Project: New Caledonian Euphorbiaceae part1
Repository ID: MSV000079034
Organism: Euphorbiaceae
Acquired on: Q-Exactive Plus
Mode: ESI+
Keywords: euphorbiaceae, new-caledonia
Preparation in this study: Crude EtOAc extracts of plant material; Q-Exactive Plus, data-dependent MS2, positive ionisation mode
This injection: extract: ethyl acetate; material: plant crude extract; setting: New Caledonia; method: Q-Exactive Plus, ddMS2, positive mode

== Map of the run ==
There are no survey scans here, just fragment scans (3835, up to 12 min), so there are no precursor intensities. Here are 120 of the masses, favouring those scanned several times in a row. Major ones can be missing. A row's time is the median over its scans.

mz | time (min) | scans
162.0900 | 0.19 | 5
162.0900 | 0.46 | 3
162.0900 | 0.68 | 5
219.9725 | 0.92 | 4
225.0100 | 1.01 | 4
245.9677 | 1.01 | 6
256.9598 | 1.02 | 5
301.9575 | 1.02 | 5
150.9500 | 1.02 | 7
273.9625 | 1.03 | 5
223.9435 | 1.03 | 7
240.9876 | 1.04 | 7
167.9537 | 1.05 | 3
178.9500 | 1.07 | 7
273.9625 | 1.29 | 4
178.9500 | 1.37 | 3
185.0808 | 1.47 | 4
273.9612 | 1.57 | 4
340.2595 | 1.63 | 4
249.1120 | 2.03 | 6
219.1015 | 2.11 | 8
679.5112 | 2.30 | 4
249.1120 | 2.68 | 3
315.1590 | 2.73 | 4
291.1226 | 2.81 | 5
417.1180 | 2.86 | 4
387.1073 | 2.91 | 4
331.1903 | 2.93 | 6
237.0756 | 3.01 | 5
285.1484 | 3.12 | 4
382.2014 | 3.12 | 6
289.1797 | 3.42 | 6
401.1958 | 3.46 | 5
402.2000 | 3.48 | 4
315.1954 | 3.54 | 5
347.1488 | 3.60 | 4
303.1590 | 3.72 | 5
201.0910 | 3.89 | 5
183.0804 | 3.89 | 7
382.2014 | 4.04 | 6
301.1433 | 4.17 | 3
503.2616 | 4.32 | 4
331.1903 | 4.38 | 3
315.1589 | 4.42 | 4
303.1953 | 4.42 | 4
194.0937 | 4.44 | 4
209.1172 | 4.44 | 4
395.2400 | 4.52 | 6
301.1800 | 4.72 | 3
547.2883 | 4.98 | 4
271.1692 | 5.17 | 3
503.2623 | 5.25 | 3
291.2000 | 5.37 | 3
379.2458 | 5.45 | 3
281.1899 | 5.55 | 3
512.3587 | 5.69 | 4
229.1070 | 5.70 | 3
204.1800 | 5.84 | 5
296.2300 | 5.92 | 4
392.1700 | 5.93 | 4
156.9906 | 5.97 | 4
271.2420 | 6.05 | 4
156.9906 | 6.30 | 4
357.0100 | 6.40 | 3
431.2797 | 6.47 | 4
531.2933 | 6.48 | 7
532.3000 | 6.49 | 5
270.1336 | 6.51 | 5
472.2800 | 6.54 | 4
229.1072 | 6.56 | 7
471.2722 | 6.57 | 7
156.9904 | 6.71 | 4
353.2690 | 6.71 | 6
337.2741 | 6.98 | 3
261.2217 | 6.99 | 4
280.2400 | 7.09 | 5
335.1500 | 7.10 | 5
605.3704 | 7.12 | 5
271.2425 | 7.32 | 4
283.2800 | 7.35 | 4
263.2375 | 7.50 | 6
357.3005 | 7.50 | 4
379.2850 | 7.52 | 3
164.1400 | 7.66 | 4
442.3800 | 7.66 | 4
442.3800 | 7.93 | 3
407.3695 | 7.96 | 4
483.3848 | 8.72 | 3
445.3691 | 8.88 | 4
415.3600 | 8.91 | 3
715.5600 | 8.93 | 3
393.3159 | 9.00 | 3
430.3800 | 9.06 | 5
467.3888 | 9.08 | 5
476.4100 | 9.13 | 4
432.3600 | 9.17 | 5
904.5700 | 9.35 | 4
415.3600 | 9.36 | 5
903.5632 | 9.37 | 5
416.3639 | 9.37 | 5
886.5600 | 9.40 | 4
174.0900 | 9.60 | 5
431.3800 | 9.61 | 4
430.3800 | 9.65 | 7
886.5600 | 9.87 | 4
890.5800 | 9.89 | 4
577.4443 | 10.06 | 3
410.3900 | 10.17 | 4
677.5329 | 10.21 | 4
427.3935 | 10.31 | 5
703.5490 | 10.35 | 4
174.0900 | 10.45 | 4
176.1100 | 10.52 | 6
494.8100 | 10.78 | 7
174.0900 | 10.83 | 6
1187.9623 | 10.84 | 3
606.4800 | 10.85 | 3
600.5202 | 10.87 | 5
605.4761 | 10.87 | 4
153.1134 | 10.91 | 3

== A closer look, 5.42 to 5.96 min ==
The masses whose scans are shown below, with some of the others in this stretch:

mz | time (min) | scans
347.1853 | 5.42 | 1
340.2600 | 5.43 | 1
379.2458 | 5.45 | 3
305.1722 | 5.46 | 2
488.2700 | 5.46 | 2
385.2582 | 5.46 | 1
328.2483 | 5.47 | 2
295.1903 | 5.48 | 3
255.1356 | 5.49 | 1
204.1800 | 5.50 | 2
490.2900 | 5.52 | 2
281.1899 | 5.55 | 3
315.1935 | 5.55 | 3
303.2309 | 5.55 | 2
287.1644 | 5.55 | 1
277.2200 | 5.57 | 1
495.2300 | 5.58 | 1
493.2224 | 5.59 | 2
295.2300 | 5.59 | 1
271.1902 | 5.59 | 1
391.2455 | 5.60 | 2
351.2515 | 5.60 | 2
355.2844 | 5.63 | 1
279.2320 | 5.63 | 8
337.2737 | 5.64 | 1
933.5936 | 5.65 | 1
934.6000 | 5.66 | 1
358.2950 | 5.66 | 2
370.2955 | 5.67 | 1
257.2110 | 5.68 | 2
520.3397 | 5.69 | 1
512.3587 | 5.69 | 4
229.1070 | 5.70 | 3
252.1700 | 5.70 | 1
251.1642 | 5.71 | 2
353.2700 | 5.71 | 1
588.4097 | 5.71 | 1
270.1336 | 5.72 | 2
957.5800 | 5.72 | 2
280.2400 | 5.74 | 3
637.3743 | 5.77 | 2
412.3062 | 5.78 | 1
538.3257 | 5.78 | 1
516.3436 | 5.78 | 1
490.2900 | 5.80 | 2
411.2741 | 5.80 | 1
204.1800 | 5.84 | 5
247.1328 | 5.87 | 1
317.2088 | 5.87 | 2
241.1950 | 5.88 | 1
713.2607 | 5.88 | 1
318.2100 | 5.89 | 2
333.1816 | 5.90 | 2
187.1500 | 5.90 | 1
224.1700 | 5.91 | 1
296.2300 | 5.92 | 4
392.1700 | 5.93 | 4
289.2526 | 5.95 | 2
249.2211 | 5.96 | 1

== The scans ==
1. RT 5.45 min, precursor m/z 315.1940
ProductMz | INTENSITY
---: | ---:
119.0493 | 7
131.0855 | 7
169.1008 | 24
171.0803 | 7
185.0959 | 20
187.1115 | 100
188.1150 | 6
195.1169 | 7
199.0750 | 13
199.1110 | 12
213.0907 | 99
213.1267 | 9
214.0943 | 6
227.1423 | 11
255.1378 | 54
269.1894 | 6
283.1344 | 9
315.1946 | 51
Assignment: Fragments with one fitting formula: 169.1008 C13H13+, 131.0855 C10H11+. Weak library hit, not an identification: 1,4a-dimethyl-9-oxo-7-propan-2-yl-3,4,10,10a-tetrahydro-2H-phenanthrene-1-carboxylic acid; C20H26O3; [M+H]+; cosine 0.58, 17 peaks.

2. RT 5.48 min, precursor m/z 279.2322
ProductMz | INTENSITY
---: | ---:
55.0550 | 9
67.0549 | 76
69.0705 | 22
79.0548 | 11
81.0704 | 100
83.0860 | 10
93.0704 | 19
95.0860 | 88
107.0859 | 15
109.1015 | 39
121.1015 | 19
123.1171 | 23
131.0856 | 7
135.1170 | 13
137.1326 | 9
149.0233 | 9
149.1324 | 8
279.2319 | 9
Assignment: Lipid FA 18:2;O (C18H32O3, [M+H-H2O]+), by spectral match. The places of the oxygens and of any double bond are not determined. (fatty acid).
Annotated peaks:
  m/z 55.0550 C4H7+
  m/z 67.0549 C5H7+
  m/z 69.0705 C5H9+
  m/z 79.0548 C6H7+
  m/z 81.0704 C6H9+
  m/z 83.0860 C6H11+
  m/z 93.0704 C7H9+
  m/z 95.0860 C7H11+
  m/z 107.0859 C8H11+
  m/z 109.1015 C8H13+
  m/z 123.1171 C9H15+
  m/z 131.0856 C10H11+
  m/z 135.1170 C10H15+
  m/z 137.1326 C10H17+
  m/z 149.1324 C11H17+
  m/z 279.2319 precursor

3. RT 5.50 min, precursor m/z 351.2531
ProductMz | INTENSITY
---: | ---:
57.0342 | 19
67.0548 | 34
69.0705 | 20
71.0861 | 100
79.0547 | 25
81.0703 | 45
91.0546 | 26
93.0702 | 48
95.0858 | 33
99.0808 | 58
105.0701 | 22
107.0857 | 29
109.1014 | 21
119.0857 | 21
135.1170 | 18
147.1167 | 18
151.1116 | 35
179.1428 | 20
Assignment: Tentative: 10-Gingerol (C21H34O4, [M+H]+), CCCCCCCCCC(O)CC(=O)CCc1ccc(O)c(OC)c1, or a close isomer. Chain, branch and double-bond positions are not determined. Belongs to Phenols.
Annotated peaks:
  m/z 57.0342 C3H5O+
  m/z 67.0548 C5H7+
  m/z 69.0705 C5H9+
  m/z 71.0861 C5H11+
  m/z 79.0547 C6H7+
  m/z 81.0703 C6H9+
  m/z 91.0546 C7H7+
  m/z 93.0702 C7H9+
  m/z 95.0858 C7H11+
  m/z 105.0701 C8H9+
  m/z 107.0857 C8H11+
  m/z 109.1014 C8H13+
  m/z 119.0857 C9H11+
  m/z 135.1170 C10H15+
  m/z 147.1167 C11H15+

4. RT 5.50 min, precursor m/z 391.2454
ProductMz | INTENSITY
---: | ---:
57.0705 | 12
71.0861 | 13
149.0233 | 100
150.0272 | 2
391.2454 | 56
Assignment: Fragments with one fitting formula: 71.0861 C5H11+, 57.0705 C4H9+.

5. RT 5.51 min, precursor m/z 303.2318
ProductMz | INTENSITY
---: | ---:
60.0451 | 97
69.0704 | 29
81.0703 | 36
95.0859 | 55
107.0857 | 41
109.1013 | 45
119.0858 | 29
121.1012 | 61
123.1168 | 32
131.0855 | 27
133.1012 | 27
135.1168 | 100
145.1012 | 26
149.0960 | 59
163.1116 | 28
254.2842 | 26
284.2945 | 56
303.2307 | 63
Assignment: Fragments with one fitting formula: 145.1012 C11H13+, 135.1168 C10H15+, 133.1012 C10H13+, 131.0855 C10H11+, 123.1168 C9H15+, 119.0858 C9H11+, 109.1013 C8H13+, 107.0857 C8H11+, 95.0859 C7H11+, 81.0703 C6H9+, 69.0704 C5H9+, 60.0451 C2H6NO+.

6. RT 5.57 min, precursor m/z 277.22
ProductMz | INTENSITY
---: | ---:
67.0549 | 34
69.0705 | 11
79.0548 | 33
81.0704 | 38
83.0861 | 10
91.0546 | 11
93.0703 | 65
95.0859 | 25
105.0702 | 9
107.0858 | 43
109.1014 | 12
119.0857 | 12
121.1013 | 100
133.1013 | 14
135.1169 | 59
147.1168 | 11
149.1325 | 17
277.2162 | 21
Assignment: Fragments with one fitting formula: 69.0705 C5H9+, 67.0549 C5H7+.

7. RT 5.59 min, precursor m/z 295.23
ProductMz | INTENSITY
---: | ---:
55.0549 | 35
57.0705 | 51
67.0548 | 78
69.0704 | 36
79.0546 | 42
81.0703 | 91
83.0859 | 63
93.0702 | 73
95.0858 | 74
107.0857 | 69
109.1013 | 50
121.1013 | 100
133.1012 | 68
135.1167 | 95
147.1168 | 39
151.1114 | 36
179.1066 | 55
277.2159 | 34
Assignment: Fragments with one fitting formula: 95.0858 C7H11+, 93.0702 C7H9+, 83.0859 C6H11+, 81.0703 C6H9+, 79.0546 C6H7+, 69.0704 C5H9+, 67.0548 C5H7+, 57.0705 C4H9+, 55.0549 C4H7+.

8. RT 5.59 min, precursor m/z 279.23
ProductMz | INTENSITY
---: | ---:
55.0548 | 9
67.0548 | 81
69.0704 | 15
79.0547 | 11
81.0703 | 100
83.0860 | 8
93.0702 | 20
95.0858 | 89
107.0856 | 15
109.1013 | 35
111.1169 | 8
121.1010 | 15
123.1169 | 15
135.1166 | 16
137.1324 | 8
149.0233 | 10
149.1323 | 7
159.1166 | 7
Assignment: Fragments with one fitting formula: 149.1323 C11H17+, 137.1324 C10H17+, 135.1166 C10H15+, 123.1169 C9H15+, 111.1169 C8H15+, 109.1013 C8H13+, 107.0856 C8H11+, 83.0860 C6H11+, 79.0547 C6H7+, 69.0704 C5H9+, 67.0548 C5H7+, 55.0548 C4H7+.

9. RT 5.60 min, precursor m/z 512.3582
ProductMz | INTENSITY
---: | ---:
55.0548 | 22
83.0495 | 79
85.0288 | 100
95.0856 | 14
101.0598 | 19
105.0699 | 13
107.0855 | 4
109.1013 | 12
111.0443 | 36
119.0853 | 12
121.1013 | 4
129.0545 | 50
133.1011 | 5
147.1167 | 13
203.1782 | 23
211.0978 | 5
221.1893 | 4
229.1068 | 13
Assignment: Fragments with one fitting formula: 147.1167 C11H15+, 119.0853 C9H11+, 111.0443 C6H7O2+, 109.1013 C8H13+, 105.0699 C8H9+, 101.0598 C5H9O2+, 95.0856 C7H11+, 85.0288 C4H5O2+, 83.0495 C5H7O+, 55.0548 C4H7+.

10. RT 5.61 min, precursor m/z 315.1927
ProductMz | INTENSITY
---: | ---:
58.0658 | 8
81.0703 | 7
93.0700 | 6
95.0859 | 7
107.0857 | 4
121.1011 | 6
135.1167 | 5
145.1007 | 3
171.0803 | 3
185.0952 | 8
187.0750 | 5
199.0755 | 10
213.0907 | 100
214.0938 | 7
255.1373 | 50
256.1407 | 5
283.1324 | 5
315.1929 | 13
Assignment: Fragments with one fitting formula: 135.1167 C10H15+, 95.0859 C7H11+, 93.0700 C7H9+, 81.0703 C6H9+, 58.0658 C3H8N+.

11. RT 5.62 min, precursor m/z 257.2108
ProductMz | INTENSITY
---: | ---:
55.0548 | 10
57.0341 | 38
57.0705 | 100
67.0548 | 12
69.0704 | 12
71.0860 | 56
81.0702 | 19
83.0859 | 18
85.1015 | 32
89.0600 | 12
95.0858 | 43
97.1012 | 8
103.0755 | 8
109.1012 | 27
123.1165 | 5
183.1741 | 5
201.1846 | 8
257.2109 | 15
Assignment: C15H30O4, seen as [M+H-H2O]+: MG 12:0. Class: monoacylglycerol.
Annotated peaks:
  m/z 55.0548 C4H7+
  m/z 57.0341 C3H5O+
  m/z 57.0705 C4H9+
  m/z 67.0548 C5H7+
  m/z 69.0704 C5H9+
  m/z 71.0860 C5H11+
  m/z 81.0702 C6H9+
  m/z 83.0859 C6H11+
  m/z 85.1015 C6H13+
  m/z 95.0858 C7H11+
  m/z 97.1012 C7H13+
  m/z 103.0755 C5H11O2+
  m/z 109.1012 C8H13+
  m/z 123.1165 C9H15+
  m/z 183.1741 C12H23O+ (C3H6O2 lost)
  m/z 201.1846 C12H25O2+ (C3H4O lost)
  m/z 257.2109 precursor

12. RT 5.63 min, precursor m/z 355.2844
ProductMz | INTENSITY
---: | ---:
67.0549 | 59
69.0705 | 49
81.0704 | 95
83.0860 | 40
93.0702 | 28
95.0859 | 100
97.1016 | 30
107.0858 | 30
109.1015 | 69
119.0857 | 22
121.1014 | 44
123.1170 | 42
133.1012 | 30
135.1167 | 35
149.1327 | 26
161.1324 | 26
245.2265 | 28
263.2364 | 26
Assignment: Tentative: MG 18:2 (C21H38O4, [M+H]+). Compound class: monoacylglycerol.
Annotated peaks:
  m/z 81.0704 C6H9+
  m/z 83.0860 C6H11+
  m/z 93.0702 C7H9+
  m/z 95.0859 C7H11+
  m/z 97.1016 C7H13+
  m/z 107.0858 C8H11+
  m/z 109.1015 C8H13+
  m/z 119.0857 C9H11+
  m/z 123.1170 C9H15+
  m/z 133.1012 C10H13+
  m/z 135.1167 C10H15+
  m/z 149.1327 C11H17+
  m/z 161.1324 C12H17+
  m/z 245.2265 C18H29+
  m/z 263.2364 C18H31O+ (C3H8O3 lost)

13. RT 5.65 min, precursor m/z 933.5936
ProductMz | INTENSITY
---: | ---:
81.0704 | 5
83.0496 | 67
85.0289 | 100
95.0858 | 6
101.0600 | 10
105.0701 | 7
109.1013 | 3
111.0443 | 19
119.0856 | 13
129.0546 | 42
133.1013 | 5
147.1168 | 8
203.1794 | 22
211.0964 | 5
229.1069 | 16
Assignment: Fragments with one fitting formula: 147.1168 C11H15+, 133.1013 C10H13+, 129.0546 C6H9O3+, 119.0856 C9H11+, 111.0443 C6H7O2+, 105.0701 C8H9+, 101.0600 C5H9O2+, 95.0858 C7H11+, 85.0289 C4H5O2+, 83.0496 C5H7O+, 81.0704 C6H9+.

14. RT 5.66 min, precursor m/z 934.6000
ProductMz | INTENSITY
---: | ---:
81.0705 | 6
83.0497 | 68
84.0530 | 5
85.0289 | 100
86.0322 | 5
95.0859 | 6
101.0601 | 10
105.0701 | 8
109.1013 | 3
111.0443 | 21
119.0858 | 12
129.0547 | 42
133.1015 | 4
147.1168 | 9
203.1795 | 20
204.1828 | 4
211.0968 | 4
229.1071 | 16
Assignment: Fragments with one fitting formula: 147.1168 C11H15+, 129.0547 C6H9O3+, 119.0858 C9H11+, 111.0443 C6H7O2+, 105.0701 C8H9+, 101.0601 C5H9O2+, 95.0859 C7H11+, 85.0289 C4H5O2+, 83.0497 C5H7O+, 81.0705 C6H9+.

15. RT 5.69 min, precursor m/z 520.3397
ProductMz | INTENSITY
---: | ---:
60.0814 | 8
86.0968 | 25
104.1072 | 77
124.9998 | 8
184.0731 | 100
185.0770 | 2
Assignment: Lipid: LPC 18:2 (C26H50NO7P, [M+H]+). Double-bond position and branching are not determined.
Annotated peaks:
  m/z 60.0814 C3H10N+
  m/z 86.0968 C5H12N+
  m/z 104.1072 C5H14NO+
  m/z 124.9998 C2H6O4P+
  m/z 184.0731 C5H15NO4P+

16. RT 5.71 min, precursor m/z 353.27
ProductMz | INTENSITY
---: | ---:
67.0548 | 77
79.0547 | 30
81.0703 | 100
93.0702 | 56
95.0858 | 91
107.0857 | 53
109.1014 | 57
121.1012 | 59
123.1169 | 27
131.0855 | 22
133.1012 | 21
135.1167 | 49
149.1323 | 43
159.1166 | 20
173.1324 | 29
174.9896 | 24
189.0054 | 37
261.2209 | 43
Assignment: Lipid MG 18:3 (C21H36O4, [M+H]+), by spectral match. The chain is known only by its carbons and double bonds. Class: monoacylglycerol.
Annotated peaks:
  m/z 67.0548 C5H7+
  m/z 79.0547 C6H7+
  m/z 81.0703 C6H9+
  m/z 93.0702 C7H9+
  m/z 95.0858 C7H11+
  m/z 107.0857 C8H11+
  m/z 109.1014 C8H13+
  m/z 123.1169 C9H15+
  m/z 131.0855 C10H11+
  m/z 133.1012 C10H13+
  m/z 135.1167 C10H15+
  m/z 149.1323 C11H17+
  m/z 159.1166 C12H15+
  m/z 173.1324 C13H17+
  m/z 261.2209 C18H29O+ (C3H8O3 lost)

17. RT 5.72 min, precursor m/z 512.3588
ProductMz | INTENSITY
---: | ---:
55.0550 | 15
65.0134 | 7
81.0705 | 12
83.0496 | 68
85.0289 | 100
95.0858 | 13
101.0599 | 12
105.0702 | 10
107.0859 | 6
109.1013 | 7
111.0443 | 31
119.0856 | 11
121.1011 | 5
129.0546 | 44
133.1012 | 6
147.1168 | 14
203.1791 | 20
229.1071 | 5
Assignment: Fragments with one fitting formula: 147.1168 C11H15+, 133.1012 C10H13+, 129.0546 C6H9O3+, 119.0856 C9H11+, 111.0443 C6H7O2+, 109.1013 C8H13+, 107.0859 C8H11+, 105.0702 C8H9+, 101.0599 C5H9O2+, 95.0858 C7H11+, 85.0289 C4H5O2+, 83.0496 C5H7O+, 81.0705 C6H9+, 55.0550 C4H7+.

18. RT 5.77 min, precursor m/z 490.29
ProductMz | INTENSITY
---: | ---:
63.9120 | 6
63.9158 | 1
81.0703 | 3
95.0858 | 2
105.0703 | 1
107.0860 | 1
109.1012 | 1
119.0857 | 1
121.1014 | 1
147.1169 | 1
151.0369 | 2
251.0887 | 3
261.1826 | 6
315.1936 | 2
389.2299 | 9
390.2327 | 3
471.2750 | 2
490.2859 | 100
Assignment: Fragments with one fitting formula: 147.1169 C11H15+, 119.0857 C9H11+, 109.1012 C8H13+, 107.0860 C8H11+, 105.0703 C8H9+, 95.0858 C7H11+, 81.0703 C6H9+.

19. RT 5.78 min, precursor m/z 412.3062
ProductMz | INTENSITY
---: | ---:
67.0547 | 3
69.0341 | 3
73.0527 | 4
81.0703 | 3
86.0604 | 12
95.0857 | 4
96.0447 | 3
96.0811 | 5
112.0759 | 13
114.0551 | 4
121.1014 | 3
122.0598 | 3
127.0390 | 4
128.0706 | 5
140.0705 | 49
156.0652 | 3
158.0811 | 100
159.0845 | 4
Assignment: Fragments with one fitting formula: 112.0759 C6H10NO+, 86.0604 C4H8NO+.

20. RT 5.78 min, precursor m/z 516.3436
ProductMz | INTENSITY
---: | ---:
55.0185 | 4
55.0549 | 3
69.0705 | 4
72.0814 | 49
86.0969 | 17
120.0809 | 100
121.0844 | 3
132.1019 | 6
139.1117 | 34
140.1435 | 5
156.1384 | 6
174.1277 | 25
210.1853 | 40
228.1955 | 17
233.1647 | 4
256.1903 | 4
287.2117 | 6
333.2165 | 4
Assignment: Fragments with one fitting formula: 174.1277 C12H16N+, 156.1384 C9H18NO+, 140.1435 C9H18N+, 132.1019 C6H14NO2+, 120.0809 C8H10N+, 86.0969 C5H12N+, 72.0814 C4H10N+. Often a marker: 120.0809 (phenylalanine immonium), 86.0969 (leucine or isoleucine immonium); isomers are possible.

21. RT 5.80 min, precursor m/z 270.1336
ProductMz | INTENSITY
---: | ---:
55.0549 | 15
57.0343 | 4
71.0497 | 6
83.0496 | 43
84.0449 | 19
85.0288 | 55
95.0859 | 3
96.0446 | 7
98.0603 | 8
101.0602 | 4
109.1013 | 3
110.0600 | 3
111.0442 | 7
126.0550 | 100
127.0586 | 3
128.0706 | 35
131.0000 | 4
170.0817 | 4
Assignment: Fragments with one fitting formula: 128.0706 C6H10NO2+, 126.0550 C6H8NO2+, 111.0442 C6H7O2+, 98.0603 C5H8NO+, 96.0446 C5H6NO+, 85.0288 C4H5O2+, 84.0449 C4H6NO+, 83.0496 C5H7O+, 71.0497 C4H7O+, 55.0549 C4H7+. Often a marker: 84.0449 (glutamate or glutamine fragment); isomers are possible.

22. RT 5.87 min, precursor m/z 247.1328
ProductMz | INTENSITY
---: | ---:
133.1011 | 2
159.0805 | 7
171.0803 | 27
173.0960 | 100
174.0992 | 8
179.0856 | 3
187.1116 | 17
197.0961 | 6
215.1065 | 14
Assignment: No annotation.

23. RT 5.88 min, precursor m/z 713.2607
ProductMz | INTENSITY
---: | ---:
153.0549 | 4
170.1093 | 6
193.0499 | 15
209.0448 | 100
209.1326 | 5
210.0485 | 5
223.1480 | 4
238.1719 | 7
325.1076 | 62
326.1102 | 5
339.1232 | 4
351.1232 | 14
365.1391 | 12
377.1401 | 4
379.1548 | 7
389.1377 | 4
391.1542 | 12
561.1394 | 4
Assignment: Not annotated.

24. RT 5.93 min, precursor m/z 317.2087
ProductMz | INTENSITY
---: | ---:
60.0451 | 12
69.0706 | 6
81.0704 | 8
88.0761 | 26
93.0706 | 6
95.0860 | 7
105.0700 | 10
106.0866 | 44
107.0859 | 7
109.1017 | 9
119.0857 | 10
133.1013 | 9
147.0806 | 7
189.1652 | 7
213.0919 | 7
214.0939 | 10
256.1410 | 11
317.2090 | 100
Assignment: Fragments with one fitting formula: 133.1013 C10H13+, 119.0857 C9H11+, 109.1017 C8H13+, 107.0859 C8H11+, 106.0866 C4H12NO2+, 105.0700 C8H9+, 95.0860 C7H11+, 93.0706 C7H9+, 88.0761 C4H10NO+, 81.0704 C6H9+, 69.0706 C5H9+, 60.0451 C2H6NO+.

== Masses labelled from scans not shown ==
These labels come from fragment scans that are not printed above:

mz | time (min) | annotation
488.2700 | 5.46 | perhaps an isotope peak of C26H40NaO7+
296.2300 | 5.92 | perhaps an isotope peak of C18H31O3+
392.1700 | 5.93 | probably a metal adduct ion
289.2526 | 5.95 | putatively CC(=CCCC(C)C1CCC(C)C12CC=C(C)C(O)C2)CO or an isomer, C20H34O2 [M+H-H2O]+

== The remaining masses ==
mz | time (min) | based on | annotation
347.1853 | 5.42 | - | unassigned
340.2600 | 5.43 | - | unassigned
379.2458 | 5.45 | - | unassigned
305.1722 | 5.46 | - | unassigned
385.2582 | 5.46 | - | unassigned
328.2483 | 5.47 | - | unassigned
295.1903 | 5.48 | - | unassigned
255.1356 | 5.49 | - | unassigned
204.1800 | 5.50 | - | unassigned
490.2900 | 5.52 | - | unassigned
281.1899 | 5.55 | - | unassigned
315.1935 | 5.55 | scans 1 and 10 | unassigned
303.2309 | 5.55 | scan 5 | unassigned
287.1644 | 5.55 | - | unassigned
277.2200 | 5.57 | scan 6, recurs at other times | unassigned (perhaps background, or a peak's tail)
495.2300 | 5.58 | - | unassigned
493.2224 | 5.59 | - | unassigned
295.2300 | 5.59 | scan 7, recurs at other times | unassigned (perhaps background, or a peak's tail)
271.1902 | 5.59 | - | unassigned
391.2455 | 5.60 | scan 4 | unassigned
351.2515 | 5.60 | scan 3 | tentatively 10-Gingerol or an isomer, C21H34O4 [M+H]+
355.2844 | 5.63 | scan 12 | tentatively MG 18:2 or an isomer, C21H38O4 [M+H]+
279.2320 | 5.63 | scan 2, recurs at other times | putatively FA 18:2;O, C18H32O3 [M+H-H2O]+ (perhaps background, or a peak's tail)
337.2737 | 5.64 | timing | probably [M+H-H2O]+ of the molecule that gives 355.2844 (tentatively MG 18:2 or an isomer)
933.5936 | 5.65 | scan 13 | unassigned
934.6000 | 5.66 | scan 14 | unassigned
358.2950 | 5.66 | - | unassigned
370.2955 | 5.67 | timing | probably [M+NH4]+ of the molecule that gives 353.2700 (putatively MG 18:3)
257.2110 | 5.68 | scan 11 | putatively MG 12:0, C15H30O4 [M+H-H2O]+
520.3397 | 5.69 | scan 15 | LPC 18:2, C26H50NO7P [M+H]+
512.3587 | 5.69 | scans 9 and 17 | unassigned
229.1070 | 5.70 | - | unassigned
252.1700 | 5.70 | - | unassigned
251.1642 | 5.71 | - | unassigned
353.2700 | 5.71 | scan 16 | putatively MG 18:3, C21H36O4 [M+H]+
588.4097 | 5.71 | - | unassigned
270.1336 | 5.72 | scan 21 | unassigned
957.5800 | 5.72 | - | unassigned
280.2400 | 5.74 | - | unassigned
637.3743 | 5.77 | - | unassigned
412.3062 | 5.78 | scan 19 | unassigned
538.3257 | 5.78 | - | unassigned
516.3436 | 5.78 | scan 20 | unassigned
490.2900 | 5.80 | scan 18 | unassigned
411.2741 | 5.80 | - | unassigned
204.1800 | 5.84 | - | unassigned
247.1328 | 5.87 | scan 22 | unassigned
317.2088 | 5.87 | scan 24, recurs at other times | unassigned (perhaps background, or a peak's tail)
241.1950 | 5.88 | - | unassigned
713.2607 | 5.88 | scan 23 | unassigned
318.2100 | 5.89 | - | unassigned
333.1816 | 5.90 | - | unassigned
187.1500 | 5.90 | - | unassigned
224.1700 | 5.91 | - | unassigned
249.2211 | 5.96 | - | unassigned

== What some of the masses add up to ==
- At 5.63 min, 2 masses probably come from one molecule, tentatively MG 18:2 or an isomer (C21H38O4): 355.2844 [M+H]+ and 337.2737 [M+H-H2O]+.
- At 5.71 min, 2 masses probably come from one molecule, putatively MG 18:3 (C21H36O4): 353.2700 [M+H]+ and 370.2955 [M+NH4]+.